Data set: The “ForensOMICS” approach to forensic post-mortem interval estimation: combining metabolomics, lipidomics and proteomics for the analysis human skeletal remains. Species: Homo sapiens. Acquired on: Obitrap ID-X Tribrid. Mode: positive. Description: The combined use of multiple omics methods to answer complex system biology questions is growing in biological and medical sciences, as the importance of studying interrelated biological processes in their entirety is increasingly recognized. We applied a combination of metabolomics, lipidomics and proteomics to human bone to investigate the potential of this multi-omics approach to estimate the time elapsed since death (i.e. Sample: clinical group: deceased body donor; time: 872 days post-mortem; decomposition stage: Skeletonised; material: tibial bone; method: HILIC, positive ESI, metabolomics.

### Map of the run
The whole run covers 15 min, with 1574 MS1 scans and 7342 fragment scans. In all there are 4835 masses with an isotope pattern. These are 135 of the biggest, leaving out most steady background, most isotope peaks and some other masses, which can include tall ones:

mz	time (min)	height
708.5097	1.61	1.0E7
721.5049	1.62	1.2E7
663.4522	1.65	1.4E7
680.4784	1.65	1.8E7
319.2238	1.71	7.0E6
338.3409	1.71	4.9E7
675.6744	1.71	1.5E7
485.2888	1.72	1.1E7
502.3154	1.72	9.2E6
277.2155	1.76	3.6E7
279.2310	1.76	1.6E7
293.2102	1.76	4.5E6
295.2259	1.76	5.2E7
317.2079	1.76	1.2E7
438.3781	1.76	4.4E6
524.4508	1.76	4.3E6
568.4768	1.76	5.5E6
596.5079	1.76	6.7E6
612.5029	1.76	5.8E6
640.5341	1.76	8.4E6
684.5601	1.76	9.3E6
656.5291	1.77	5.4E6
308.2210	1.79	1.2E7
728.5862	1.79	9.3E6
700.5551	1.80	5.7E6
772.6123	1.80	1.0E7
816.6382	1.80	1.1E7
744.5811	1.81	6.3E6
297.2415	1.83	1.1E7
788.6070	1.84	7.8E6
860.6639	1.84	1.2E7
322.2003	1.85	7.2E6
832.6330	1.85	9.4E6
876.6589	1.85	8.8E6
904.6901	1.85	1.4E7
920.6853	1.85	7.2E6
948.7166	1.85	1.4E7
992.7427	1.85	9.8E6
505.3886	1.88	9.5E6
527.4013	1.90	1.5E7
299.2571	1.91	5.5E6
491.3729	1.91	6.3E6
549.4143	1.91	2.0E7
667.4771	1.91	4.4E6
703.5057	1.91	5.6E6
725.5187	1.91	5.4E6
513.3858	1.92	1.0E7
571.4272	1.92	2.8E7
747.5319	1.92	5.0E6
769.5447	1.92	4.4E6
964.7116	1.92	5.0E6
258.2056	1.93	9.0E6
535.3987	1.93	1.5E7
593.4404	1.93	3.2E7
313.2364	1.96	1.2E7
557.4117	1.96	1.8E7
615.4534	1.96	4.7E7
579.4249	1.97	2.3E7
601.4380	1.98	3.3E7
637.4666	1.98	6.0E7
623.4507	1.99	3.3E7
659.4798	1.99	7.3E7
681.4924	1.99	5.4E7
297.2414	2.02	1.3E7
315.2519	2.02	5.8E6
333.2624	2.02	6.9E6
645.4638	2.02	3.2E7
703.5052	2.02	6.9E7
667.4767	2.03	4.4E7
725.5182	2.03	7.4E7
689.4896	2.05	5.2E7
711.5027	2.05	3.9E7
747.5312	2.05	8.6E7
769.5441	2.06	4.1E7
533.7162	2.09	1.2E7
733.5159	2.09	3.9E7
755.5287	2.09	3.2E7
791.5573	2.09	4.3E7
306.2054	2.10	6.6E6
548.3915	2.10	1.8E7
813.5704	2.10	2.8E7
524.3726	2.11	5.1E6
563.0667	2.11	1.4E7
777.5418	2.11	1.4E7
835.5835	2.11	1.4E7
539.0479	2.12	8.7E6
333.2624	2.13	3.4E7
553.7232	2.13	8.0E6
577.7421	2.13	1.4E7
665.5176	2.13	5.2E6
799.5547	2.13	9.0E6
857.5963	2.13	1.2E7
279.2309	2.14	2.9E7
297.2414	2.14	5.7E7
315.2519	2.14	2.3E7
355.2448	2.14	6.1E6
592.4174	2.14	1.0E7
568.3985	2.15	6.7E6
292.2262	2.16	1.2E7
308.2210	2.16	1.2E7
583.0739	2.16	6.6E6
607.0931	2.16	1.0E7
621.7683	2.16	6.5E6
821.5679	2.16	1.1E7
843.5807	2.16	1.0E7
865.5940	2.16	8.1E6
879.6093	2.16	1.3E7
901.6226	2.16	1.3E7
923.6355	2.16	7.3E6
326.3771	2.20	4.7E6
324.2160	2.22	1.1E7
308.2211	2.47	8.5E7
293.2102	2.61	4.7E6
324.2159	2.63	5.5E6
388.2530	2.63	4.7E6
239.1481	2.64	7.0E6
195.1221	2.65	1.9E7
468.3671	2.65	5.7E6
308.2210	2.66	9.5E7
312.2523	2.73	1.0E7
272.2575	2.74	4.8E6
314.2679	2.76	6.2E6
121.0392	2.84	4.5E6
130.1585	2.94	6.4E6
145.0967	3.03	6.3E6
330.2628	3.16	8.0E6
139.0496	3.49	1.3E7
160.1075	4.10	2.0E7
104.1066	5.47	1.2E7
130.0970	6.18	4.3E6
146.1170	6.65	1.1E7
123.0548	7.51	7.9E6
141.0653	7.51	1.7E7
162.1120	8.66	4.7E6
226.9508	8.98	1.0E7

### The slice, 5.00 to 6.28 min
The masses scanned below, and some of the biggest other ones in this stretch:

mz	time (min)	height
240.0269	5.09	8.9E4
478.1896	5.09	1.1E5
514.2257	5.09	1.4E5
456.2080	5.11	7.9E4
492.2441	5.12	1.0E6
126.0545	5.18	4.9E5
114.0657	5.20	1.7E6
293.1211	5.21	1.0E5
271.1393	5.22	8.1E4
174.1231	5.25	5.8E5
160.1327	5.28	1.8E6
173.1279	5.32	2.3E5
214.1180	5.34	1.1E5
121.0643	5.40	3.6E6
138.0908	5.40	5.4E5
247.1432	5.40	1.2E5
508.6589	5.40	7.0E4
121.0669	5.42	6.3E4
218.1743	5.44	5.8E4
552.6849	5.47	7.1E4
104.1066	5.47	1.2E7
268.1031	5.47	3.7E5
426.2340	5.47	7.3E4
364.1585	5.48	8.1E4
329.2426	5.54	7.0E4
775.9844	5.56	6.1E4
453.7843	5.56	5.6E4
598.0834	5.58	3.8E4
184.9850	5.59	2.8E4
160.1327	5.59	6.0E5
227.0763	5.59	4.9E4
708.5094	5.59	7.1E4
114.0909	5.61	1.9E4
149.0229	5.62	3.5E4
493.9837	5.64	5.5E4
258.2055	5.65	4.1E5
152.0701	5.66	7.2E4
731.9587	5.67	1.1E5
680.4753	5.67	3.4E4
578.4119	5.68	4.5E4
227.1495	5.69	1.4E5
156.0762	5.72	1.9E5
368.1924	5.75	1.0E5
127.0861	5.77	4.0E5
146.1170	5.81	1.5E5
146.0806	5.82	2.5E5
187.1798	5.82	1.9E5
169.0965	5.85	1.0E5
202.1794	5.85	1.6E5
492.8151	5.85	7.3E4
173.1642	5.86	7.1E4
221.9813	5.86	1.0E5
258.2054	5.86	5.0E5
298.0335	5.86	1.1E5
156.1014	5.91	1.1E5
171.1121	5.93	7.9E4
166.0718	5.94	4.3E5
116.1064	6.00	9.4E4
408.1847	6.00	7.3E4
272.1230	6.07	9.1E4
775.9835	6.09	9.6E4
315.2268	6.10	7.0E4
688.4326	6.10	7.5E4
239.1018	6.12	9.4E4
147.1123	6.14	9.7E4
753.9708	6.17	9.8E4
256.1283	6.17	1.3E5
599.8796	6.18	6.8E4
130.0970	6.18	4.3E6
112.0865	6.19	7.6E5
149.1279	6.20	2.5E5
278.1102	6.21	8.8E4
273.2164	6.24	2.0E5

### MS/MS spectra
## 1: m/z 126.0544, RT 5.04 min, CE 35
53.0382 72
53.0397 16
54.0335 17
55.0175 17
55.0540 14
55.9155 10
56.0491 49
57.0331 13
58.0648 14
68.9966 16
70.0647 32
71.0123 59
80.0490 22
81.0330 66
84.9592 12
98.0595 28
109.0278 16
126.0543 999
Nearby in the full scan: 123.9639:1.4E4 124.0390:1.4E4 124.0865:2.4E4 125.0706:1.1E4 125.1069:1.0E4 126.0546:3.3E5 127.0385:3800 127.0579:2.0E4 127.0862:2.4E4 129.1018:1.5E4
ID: Ion formula C6H8NO2+; adduct and structure open.
Fragment ions:
  126.0543 C6H8NO2+ (precursor)
  109.0278 C6H5O2+ (NH3 lost)
  98.0595 C5H8NO+ (CO lost)
  81.0330 C5H5O+ (CH3NO lost)
  80.0490 C5H6N+ (CH2O2 lost)
  71.0123 C3H3O2+ (C3H5N lost)
  70.0647 C4H8N+ (C2O2 lost)
  68.9966 C3HO2+ (C3H7N lost)
  57.0331 C3H5O+ (C3H3NO lost)
  56.0491 C3H6N+ (C3H2O2 lost)
  55.0540 C4H7+ (C2HNO2 lost)
  55.0175 C3H3O+ (C3H5NO lost)
  54.0335 C3H4N+ (C3H4O2 lost)
  53.0382 C4H5+ (C2H3NO2 lost)

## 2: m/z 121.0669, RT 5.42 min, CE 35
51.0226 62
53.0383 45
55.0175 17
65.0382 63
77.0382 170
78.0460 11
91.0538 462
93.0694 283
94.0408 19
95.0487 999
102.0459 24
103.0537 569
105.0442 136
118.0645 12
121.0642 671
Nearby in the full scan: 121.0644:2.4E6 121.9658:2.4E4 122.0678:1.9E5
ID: Formula: undetermined. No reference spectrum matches.

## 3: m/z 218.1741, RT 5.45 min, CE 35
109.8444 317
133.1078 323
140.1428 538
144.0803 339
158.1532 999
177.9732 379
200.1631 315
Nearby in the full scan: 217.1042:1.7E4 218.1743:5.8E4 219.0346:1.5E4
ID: C11H24NO3+; most likely C11H23NO3 as [M+H]+. No structure assigned. This scan alone may not settle the call.
Fragment ions:
  200.1631 C11H22NO2+ (H2O lost)
  158.1532 C9H20NO+ (C2H4O2 lost)
  140.1428 C9H18N+ (C2H6O3 lost)

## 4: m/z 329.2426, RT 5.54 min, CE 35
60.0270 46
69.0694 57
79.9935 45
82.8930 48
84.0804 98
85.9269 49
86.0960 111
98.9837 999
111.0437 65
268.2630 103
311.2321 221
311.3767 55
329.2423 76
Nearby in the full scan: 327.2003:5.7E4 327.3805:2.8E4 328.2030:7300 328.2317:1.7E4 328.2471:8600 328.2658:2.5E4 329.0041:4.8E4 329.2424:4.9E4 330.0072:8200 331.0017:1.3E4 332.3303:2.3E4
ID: Losses from the precursor: H2O to 311.2321. Formula: undetermined. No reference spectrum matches.

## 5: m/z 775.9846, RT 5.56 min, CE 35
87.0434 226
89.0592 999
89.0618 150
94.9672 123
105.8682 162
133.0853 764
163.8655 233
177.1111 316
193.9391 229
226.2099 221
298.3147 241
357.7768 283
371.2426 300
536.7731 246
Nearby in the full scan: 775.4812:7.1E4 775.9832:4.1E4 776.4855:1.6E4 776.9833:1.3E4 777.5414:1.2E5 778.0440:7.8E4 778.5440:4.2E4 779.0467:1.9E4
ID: Formula: undetermined. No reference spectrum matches. The spectrum may be mixed.

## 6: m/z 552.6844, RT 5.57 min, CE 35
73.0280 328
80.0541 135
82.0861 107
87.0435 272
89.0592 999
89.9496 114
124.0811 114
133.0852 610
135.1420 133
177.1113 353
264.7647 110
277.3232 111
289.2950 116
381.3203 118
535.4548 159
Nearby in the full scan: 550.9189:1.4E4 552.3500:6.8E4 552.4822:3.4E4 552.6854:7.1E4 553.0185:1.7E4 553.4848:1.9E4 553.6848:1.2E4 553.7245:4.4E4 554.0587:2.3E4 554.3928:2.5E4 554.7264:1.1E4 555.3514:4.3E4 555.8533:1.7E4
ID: Formula: undetermined. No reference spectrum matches. The spectrum may be mixed.

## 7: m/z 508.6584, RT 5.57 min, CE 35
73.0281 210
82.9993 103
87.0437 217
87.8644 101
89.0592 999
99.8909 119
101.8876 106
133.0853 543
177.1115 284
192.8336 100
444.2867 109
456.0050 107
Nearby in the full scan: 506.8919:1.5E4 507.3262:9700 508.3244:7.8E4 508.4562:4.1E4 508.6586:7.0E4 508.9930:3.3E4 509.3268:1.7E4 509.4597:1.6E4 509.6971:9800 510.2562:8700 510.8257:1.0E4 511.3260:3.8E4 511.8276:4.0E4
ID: Formula: undetermined. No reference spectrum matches. The spectrum may be mixed.

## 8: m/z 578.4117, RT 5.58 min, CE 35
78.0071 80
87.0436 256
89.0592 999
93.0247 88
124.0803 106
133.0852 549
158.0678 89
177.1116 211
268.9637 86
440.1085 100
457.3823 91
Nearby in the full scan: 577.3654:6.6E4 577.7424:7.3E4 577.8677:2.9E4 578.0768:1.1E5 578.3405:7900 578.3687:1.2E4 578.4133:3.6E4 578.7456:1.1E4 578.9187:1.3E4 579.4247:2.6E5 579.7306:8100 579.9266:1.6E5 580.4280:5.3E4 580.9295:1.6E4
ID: Formula: undetermined. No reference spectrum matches. The spectrum may be mixed.

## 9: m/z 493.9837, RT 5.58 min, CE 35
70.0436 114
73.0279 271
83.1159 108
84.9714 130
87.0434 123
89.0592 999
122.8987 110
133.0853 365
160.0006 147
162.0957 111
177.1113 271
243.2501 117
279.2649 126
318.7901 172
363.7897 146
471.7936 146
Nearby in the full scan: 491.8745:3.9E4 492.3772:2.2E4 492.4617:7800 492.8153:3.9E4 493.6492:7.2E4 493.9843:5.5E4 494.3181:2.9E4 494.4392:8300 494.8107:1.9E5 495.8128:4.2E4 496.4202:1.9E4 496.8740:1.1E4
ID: Formula: undetermined. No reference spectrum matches. The spectrum may be mixed.

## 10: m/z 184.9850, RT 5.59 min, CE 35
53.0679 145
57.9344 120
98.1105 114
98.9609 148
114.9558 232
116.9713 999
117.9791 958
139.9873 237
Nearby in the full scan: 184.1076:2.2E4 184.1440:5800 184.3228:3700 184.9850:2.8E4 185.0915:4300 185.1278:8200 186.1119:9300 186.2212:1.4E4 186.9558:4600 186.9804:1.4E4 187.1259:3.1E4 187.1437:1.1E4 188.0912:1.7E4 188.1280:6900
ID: Reads as inorganic or metal-containing ion.

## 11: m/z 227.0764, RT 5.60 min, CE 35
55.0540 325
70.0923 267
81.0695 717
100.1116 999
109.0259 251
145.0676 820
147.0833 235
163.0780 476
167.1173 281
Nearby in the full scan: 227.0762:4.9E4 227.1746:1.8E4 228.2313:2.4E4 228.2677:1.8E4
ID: Formula: undetermined. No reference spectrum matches.

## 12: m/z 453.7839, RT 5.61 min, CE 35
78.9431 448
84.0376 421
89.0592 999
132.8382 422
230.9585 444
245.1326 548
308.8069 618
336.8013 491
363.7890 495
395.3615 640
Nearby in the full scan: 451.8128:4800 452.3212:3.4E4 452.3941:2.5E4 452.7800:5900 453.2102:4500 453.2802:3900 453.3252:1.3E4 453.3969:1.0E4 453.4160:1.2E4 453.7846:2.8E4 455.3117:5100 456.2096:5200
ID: Reads as inorganic or metal-containing ion. This scan alone may not settle the call. The spectrum may be mixed.

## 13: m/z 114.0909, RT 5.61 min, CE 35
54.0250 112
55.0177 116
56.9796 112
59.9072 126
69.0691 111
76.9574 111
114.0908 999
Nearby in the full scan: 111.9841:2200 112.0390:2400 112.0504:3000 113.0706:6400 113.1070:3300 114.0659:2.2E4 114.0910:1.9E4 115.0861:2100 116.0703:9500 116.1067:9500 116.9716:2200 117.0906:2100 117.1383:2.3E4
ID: Best ion formula, uncertain: C6H12NO+. The spectrum may be mixed.

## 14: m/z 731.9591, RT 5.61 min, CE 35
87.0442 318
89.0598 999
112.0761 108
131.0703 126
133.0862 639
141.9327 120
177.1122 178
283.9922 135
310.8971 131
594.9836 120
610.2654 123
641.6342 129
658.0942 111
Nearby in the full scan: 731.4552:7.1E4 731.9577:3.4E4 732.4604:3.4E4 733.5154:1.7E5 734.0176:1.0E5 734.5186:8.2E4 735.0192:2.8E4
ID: Formula: undetermined. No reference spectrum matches. The spectrum may be mixed.

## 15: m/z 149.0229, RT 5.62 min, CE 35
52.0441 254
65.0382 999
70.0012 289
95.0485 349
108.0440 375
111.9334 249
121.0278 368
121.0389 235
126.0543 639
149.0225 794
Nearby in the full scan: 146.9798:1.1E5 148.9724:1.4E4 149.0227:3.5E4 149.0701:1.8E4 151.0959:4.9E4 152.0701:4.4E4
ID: Ion formula C8H5O3+; adduct and structure open. Much of the strong signal is not assigned to this ion.

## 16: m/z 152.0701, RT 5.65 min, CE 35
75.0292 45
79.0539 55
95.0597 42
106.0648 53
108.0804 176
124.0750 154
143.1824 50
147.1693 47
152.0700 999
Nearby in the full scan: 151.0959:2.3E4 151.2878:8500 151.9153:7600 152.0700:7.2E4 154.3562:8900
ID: C8H10NO2+; most likely C8H9NO2 as [M+H]+. No structure assigned.
Chance of each structure for C8H9NO2 [M+H]+:
  0.12 5-ethenyl-4-prop-1-en-2-yl-3H-1,3-oxazol-2-one, C=Cc1oc(=O)[nH]c1C(=C)C
  0.06 3-Amino-5-methylbenzoic acid, Cc1cc(N)cc(C(=O)O)c1
  0.04 6-methyl-7,7a-dihydro-3H-1,3-benzoxazol-2-one, CC1=CC=C2NC(=O)OC2C1
  0.78 other
Fragment ions:
  152.0700 C8H10NO2+ (precursor)
  124.0750 C7H10NO+ (CO lost)
  108.0804 C7H10N+ (CO2 lost)
  106.0648 C7H8N+ (CH2O2 lost)
  79.0539 C6H7+ (C2H3NO2 lost)

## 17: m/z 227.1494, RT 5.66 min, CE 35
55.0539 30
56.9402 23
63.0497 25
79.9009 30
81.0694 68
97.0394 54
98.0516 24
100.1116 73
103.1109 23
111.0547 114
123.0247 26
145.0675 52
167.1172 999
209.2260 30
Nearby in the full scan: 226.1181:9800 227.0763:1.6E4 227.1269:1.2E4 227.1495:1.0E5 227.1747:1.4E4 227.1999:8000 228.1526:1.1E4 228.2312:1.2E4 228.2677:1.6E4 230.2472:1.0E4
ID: Best ion formula, uncertain: C10H19N4O2+.
Fragment ions:
  167.1172 C9H15N2O+ (CH4N2O lost)
  111.0547 C5H7N2O+
  100.1116 C6H14N+
  97.0394 C4H5N2O+
  81.0694 C6H9+

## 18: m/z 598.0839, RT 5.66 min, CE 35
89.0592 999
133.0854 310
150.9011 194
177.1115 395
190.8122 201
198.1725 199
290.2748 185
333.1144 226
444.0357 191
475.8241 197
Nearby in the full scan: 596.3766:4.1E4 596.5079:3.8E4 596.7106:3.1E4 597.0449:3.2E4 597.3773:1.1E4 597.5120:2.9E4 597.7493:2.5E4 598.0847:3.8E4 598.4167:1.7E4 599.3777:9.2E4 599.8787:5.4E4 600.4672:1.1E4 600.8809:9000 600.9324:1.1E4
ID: Tentative formulas, best first: C18H25NNaO20+, score 0.16. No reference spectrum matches. The spectrum may be mixed.

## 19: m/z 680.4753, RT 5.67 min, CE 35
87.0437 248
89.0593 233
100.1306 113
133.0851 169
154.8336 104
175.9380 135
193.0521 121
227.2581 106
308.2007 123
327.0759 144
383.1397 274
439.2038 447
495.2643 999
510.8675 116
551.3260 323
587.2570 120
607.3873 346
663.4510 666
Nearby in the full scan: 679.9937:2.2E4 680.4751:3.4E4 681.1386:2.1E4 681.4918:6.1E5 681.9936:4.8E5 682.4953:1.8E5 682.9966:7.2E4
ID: C42H67NO4P+; most likely C42H63O4P as [M+NH4]+. No structure assigned.
Fragment ions:
  663.4510 C42H64O4P+ (NH3 lost)
  607.3873 C38H56O4P+ (C4H11N lost)
  551.3260 C34H48O4P+
  495.2643 C30H40O4P+
  383.1397 C22H24O4P+
  327.0759 C18H16O4P+
  193.0521 C13H7NO+•

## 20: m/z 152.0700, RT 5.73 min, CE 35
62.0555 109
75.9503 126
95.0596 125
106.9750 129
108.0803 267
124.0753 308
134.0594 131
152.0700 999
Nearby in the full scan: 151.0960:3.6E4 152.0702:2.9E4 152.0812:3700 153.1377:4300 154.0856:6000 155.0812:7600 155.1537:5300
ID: Ion formula C8H10NO2+; adduct and structure open.
Chance of each structure for C8H9NO2 [M+H]+:
  0.12 3-amino-4-methylbenzoic acid, Cc1ccc(C(=O)O)cc1N
  0.05 (2,4-dimethyl-3-pyridinyl) formate, Cc1ccnc(C)c1OC=O
  0.05 4,5-bis(ethenyl)-3,6-dihydro-1,3-oxazin-2-one, C=CC1=C(C=C)NC(=O)OC1
  0.78 other
Fragment ions:
  152.0700 C8H10NO2+ (precursor)
  134.0594 C8H8NO+ (H2O lost)
  124.0753 C7H10NO+ (CO lost)
  108.0803 C7H10N+ (CO2 lost)

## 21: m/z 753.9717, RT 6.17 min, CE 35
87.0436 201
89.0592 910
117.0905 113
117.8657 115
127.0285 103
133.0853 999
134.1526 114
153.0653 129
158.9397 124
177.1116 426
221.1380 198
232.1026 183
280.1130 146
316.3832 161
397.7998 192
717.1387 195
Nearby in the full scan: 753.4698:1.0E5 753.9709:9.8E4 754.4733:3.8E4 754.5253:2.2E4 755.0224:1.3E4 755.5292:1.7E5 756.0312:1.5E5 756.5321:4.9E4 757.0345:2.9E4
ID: Formula: undetermined. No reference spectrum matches. The spectrum may be mixed.

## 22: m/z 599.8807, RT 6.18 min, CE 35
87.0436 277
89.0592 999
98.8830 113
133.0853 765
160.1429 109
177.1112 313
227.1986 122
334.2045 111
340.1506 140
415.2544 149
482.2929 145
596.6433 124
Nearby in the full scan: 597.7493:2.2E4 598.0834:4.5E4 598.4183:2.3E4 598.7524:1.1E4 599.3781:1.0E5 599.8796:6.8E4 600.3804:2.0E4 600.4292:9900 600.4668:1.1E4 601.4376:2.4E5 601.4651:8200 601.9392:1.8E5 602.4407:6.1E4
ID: Formula: undetermined. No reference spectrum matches. The spectrum may be mixed.

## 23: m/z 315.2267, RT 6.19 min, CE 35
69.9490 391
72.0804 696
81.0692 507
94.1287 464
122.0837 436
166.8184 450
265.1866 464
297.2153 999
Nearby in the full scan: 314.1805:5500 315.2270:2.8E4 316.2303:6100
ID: Best ion formula, uncertain: C16H31N2O4+.
Chance of each structure:
  0.12 CCCCC(CN(O)C=O)C(=O)C(NC(=O)C(C)C)C(C)C as [M+H]+
  0.04 COC(C)(C)C12CC(O)(C(C)C)ON1C1CCCCC1N2O as [M+H]+
  0.04 CC(O)C(O)C=CC=CCCC=CC(=O)NCC(C)(C)O as [M+NH4]+
  0.80 other
Fragment ions:
  297.2153 C16H29N2O3+ (H2O lost)
  122.0837 C7H10N2+•
  81.0692 C6H9+
  72.0804 C4H10N+

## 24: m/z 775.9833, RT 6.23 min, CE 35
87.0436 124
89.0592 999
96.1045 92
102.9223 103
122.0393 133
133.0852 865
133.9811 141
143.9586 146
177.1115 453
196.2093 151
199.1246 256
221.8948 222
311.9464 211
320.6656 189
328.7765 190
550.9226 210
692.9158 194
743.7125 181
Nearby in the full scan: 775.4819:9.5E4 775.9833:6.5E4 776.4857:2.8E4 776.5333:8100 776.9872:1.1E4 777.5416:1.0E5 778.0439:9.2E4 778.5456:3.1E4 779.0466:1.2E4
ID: Formula: undetermined. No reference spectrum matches. The spectrum may be mixed.

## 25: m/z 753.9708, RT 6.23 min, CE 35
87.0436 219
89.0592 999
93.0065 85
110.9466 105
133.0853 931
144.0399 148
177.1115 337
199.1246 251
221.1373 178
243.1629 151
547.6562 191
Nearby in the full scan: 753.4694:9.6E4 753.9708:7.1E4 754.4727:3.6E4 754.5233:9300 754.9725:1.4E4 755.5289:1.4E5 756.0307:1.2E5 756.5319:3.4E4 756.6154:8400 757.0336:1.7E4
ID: Formula: undetermined. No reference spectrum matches. The spectrum may be mixed.

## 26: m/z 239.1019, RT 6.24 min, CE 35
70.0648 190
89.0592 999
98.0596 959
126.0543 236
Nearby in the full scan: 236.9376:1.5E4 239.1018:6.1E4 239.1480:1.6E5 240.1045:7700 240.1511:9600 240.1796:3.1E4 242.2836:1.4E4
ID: Ion formula C11H15N2O4+; adduct and structure open.
Chance of each structure for C11H14N2O4 [M+H]+:
  0.37 2-[[2-(2-oxopyrrolidin-1-yl)acetyl]amino]pent-4-ynoic acid, C#CCC(NC(=O)CN1CCCC1=O)C(=O)O
  0.13 C#CCN(CC(=O)O)C(=O)CN1CCCC1=O
  0.03 Dietziamide C, CC1NC(=O)C(CC2=C(O)C(C)NC2=O)=C1O
  0.47 other
Fragment ions:
  126.0543 C6H8NO2+
  98.0596 C5H8NO+
  89.0592 C4H9O2+
  70.0648 C4H8N+

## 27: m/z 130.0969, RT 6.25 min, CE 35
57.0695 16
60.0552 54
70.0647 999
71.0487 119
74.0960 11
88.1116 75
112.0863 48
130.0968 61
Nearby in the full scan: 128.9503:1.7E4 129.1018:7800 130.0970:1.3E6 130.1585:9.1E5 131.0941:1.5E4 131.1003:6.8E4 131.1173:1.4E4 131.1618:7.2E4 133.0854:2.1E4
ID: C5H12N3O+; most likely C5H11N3O as [M+H]+. No structure assigned.
Chance of each structure for C5H11N3O [M+H]+:
  0.30 4-guanidinobutanal, N=C(N)NCCCC=O
  0.15 2-hydroxypyrrolidine-1-carboximidamide, N=C(N)N1CCCC1O
  0.55 other
Fragment ions:
  130.0968 C5H12N3O+ (precursor)
  112.0863 C5H10N3+ (H2O lost)
  71.0487 C4H7O+ (CH5N3 lost)
  70.0647 C4H8N+ (CH4N2O lost)

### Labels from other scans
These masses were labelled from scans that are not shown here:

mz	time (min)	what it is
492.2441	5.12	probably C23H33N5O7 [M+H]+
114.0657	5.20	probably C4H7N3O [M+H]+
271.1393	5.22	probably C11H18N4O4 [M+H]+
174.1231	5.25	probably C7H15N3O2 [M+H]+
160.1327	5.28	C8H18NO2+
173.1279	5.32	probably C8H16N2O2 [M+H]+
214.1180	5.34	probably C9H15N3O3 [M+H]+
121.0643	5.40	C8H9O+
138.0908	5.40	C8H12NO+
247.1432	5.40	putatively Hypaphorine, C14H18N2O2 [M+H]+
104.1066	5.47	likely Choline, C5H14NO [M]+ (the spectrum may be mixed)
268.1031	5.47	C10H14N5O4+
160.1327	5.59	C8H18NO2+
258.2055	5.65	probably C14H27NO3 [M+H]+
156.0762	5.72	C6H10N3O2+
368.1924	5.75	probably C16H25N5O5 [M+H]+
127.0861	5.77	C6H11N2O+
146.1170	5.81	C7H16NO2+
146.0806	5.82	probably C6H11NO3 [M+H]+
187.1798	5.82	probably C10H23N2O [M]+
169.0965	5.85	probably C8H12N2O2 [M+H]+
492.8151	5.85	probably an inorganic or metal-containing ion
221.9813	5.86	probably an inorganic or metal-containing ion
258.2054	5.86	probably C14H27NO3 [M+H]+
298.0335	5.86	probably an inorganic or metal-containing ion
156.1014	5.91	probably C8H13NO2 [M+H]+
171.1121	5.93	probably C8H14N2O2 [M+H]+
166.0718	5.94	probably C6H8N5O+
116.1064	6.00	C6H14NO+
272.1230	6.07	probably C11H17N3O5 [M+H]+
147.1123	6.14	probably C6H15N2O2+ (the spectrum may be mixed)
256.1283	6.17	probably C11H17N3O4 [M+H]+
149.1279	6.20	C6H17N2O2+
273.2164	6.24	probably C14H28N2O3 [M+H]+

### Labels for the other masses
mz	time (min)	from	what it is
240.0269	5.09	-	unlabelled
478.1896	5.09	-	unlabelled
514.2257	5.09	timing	probably [M+Na]+ of the molecule that gives 492.2441 (C23H33N5O7)
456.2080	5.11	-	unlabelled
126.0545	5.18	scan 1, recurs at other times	C6H8NO2+ (perhaps background, or a peak's tail)
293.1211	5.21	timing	probably [M+Na]+ of the molecule that gives 271.1393 (C11H18N4O4)
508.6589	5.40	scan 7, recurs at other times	unlabelled (perhaps background, or a peak's tail)
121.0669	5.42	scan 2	unlabelled
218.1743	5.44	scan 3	probably C11H23NO3 [M+H]+
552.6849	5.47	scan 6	unlabelled
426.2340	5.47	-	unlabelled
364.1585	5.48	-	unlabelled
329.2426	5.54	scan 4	unlabelled
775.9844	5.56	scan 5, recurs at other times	unlabelled (perhaps background, or a peak's tail)
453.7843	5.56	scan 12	probably an inorganic or metal-containing ion
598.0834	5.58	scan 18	unlabelled
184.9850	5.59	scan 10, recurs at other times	probably an inorganic or metal-containing ion (perhaps background, or a peak's tail)
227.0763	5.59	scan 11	unlabelled
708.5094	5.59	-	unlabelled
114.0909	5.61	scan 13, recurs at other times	tentatively C6H12NO+ (the spectrum may be mixed) (perhaps background, or a peak's tail)
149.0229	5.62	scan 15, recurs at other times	probably C8H5O3+ (the spectrum may be mixed) (perhaps background, or a peak's tail)
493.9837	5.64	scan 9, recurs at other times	unlabelled (perhaps background, or a peak's tail)
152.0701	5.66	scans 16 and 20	probably C8H9NO2 [M+H]+
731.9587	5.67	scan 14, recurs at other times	unlabelled (perhaps background, or a peak's tail)
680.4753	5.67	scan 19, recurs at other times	probably C42H63O4P [M+NH4]+ (perhaps background, or a peak's tail)
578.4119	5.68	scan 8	unlabelled
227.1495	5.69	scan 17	tentatively C10H19N4O2+
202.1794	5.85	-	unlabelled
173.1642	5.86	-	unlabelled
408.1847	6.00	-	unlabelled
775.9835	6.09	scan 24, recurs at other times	unlabelled (perhaps background, or a peak's tail)
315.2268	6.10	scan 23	tentatively C16H31N2O4+
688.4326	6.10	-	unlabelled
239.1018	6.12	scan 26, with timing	probably [M+H-NH3]+ of the molecule that gives 256.1283 (C11H17N3O4)
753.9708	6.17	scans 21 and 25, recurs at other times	unlabelled (perhaps background, or a peak's tail)
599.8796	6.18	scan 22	unlabelled
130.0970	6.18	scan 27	probably C5H11N3O [M+H]+
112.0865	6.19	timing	probably [M+H-H2O]+ of the molecule that gives 130.0970 (C5H11N3O)
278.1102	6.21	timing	probably [M+Na]+ of the molecule that gives 256.1283 (C11H17N3O4)

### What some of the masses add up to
- At 5.12 min, 2 masses probably come from one molecule, C23H33N5O7: 492.2441 [M+H]+ and 514.2257 [M+Na]+.
- At 5.22 min, 2 masses probably come from one molecule, C11H18N4O4: 271.1393 [M+H]+ and 293.1211 [M+Na]+.
- At 6.17 min, 3 masses probably come from one molecule, C11H17N3O4: 256.1283 [M+H]+, 278.1102 [M+Na]+ and 239.1018 [M+H-NH3]+.
- At 6.18 min, 2 masses probably come from one molecule, C5H11N3O: 130.0970 [M+H]+ and 112.0865 [M+H-H2O]+.